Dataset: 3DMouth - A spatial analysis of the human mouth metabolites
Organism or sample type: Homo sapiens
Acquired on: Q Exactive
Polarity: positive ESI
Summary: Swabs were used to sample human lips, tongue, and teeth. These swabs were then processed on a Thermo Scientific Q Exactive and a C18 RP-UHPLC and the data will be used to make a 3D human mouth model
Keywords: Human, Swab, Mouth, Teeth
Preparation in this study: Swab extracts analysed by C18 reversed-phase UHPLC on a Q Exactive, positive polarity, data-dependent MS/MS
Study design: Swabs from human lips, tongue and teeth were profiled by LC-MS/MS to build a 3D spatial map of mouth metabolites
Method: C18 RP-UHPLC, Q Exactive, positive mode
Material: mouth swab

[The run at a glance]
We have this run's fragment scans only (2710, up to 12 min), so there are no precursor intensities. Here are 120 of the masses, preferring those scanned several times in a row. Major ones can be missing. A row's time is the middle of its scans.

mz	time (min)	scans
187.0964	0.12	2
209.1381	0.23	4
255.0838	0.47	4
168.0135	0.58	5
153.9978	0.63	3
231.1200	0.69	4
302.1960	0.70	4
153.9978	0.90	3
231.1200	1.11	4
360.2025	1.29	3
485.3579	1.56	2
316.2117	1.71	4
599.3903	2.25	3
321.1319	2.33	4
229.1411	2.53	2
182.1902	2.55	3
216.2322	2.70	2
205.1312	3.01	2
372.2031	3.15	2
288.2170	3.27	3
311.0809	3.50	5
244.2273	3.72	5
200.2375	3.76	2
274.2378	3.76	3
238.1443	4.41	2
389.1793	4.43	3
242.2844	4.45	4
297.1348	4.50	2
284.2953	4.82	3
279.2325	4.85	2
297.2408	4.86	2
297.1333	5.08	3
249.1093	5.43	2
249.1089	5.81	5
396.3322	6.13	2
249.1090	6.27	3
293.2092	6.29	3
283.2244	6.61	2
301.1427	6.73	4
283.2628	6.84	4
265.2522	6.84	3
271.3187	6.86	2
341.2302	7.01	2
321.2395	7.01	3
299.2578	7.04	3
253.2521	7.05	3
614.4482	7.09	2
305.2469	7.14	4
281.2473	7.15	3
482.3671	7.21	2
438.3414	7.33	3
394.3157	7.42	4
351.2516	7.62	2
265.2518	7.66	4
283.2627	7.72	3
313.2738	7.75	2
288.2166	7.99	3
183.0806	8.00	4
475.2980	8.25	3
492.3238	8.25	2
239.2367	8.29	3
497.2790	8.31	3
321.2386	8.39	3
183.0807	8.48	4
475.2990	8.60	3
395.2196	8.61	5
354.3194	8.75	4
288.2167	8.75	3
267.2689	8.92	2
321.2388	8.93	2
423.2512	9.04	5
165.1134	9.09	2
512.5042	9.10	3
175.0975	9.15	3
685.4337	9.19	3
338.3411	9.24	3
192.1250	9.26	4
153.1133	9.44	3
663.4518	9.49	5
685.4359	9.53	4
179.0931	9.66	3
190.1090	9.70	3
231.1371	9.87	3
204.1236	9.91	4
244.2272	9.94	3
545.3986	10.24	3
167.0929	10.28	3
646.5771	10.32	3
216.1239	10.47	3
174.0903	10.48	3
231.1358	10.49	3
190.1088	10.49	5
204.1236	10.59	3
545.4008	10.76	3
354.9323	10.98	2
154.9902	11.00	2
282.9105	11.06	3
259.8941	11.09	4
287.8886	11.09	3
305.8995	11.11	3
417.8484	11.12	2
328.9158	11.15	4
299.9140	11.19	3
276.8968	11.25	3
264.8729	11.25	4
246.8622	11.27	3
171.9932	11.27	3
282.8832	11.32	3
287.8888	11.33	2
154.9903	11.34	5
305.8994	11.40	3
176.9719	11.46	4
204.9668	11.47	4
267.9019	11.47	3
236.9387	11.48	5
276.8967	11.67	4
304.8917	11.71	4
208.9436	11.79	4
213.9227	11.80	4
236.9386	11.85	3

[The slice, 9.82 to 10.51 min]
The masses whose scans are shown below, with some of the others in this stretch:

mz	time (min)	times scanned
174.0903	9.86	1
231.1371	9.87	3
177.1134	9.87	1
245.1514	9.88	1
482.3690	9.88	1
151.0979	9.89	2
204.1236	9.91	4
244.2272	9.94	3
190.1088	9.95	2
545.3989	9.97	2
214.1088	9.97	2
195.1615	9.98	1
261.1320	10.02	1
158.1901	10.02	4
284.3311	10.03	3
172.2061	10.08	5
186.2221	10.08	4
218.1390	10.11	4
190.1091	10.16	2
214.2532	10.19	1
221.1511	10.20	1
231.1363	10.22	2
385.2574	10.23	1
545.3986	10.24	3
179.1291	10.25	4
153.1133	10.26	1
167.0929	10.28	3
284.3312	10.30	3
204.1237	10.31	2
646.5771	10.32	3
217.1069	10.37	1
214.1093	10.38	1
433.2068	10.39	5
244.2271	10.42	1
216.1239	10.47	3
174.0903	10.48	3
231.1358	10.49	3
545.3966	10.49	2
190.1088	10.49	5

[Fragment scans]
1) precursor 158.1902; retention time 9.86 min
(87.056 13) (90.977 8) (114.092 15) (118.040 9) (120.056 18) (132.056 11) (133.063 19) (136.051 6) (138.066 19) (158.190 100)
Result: No formula scored well. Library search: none.

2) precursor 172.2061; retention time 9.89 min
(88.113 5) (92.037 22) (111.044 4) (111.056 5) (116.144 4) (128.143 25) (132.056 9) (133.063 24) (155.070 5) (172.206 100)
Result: Precursor loses C4H8 to 116.144. Best ion formula, uncertain: C11H26N+. The call may need more than this one scan.

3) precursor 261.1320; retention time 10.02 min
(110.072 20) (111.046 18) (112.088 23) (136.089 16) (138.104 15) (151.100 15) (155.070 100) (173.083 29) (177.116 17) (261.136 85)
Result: Best ion formula, uncertain: C12H21O6+. Confidence 0.56.
Candidates for C12H22O7 [M+H-H2O]+, with the chance of each: O=C(CCCCC(=O)OCCOCCO)OCCO, p=0.20 | 6-[2-[2-(2-hydroxyethoxy)ethoxy]ethoxy]-6-oxohexanoic acid, O=C(O)CCCCC(=O)OCCOCCOCCO, p=0.10 | none of these, p=0.70

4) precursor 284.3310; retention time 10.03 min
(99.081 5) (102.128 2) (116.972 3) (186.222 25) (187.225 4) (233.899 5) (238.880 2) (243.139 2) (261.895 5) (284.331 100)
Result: Best ion formula, uncertain: C19H42N+. A better scan would help confirm this. Confidence 0.81.

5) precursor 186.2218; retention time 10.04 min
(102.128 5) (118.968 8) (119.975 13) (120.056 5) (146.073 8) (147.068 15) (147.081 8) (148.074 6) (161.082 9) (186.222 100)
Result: Best ion formula, uncertain: C12H28N+. May be an in-source fragment.

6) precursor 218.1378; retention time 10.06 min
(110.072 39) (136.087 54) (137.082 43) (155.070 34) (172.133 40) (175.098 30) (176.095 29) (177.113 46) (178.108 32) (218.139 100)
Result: Precursor loses CH2O2 to 172.133. Best ion formula, uncertain: C10H20NO4+. Confidence 0.85.

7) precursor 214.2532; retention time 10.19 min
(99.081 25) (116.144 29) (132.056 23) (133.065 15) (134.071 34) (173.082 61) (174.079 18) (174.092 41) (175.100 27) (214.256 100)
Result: Best ion formula, uncertain: C14H32N+. Some main peaks are unassigned, so the spectrum may be mixed.

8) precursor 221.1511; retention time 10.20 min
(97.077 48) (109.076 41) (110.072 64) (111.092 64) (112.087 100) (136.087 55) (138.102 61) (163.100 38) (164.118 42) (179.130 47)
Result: Ion C10H17N6+, likely [M+H]+ of C10H16N6; structure open. A better scan would help confirm this. Confidence 0.77.

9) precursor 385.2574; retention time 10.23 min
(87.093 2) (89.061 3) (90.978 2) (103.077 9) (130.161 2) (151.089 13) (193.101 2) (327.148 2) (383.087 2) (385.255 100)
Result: Low-mass fragments fit 130.161 C8H20N+, 89.061 C4H9O2+, 87.093 C4H11N2+. No formula scored well. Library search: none.

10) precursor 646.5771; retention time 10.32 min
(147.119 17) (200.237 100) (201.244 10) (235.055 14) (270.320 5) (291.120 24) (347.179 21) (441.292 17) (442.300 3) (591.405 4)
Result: Best ion formula, uncertain: C41H76NO4+. A better scan would help confirm this. Confidence 0.68.

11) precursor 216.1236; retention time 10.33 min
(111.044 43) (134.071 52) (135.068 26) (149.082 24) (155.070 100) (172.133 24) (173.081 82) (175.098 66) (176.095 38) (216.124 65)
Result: Ion formula C9H15N5Na+; adduct and structure open. This ion alone may not settle the call. Confidence 0.91.

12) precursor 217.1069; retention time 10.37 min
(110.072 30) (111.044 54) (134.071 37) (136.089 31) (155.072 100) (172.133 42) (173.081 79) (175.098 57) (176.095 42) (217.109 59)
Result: Precursor loses C2H2O to 175.098. Best ion formula, uncertain: C9H14N4NaO+. Confidence 0.68.

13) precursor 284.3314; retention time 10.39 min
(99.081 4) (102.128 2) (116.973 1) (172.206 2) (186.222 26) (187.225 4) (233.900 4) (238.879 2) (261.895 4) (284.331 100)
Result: Best ion formula, uncertain: C19H42N+. A better scan would help confirm this. Confidence 0.81.

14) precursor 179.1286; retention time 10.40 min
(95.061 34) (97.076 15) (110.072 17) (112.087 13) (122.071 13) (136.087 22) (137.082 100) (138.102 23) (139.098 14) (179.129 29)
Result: Precursor loses C3H6 to 137.082. Ion formula C9H15N4+; adduct and structure open. A better scan would help confirm this. Confidence 0.92.

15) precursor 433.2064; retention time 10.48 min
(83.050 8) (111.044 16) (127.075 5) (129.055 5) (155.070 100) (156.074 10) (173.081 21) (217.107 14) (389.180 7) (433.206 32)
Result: Tentatively 1,4,7,14,17,20-hexaoxacyclohexacosane-8,13,21,26-tetrone, O=C1CCCCC(=O)OCCOCCOC(=O)CCCCC(=O)OCCOCCO1 (C20H32O10, [M+H]+). Confidence 0.67. Likely class: Carboxylic acids and derivatives.
Candidates for C20H32O10 [M+H]+, with the chance of each: 1,4,7,14,17,20-hexaoxacyclohexacosane-8,13,21,26-tetrone, O=C1CCCCC(=O)OCCOCCOC(=O)CCCCC(=O)OCCOCCO1, p=0.67 | none of these, p=0.33

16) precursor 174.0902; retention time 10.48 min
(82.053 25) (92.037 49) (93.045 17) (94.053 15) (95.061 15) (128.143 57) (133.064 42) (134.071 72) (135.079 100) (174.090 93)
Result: No formula scored well. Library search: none.

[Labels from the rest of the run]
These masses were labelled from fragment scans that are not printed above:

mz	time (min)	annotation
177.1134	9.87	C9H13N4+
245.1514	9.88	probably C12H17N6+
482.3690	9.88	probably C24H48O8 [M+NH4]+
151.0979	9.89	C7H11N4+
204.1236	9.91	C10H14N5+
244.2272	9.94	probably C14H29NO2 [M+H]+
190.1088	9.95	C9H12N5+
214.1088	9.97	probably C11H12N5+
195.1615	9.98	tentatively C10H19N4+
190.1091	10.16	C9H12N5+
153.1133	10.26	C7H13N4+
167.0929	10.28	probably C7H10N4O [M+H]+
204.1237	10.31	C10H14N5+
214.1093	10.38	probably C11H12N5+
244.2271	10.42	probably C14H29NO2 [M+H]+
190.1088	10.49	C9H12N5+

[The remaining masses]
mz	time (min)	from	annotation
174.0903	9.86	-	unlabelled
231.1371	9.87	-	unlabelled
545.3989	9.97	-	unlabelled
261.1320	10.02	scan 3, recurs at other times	tentatively C12H21O6+ (perhaps background, or a peak's tail)
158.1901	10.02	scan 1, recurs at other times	unlabelled (perhaps background, or a peak's tail)
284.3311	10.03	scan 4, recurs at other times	tentatively C19H42N+ (perhaps background, or a peak's tail)
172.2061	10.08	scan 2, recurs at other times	tentatively C11H26N+ (perhaps background, or a peak's tail)
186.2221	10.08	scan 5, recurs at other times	tentatively C12H28N+ (perhaps background, or a peak's tail)
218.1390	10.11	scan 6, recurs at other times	tentatively C10H20NO4+ (perhaps background, or a peak's tail)
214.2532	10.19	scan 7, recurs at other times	tentatively C14H32N+ (the spectrum may be mixed) (perhaps background, or a peak's tail)
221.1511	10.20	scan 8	probably C10H16N6 [M+H]+
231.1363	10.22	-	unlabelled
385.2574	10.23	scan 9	unlabelled
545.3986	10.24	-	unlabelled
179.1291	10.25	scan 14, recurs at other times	probably C9H15N4+ (perhaps background, or a peak's tail)
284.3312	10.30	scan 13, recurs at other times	tentatively C19H42N+ (perhaps background, or a peak's tail)
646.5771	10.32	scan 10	tentatively C41H76NO4+
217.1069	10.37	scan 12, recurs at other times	tentatively C9H14N4NaO+ (perhaps background, or a peak's tail)
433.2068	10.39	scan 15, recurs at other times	tentatively 1,4,7,14,17,20-hexaoxacyclohexacosane-8,13,21,26-tetrone, C20H32O10 [M+H]+, usually a lab contaminant (perhaps background, or a peak's tail)
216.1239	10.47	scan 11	probably C9H15N5Na+
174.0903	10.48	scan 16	unlabelled
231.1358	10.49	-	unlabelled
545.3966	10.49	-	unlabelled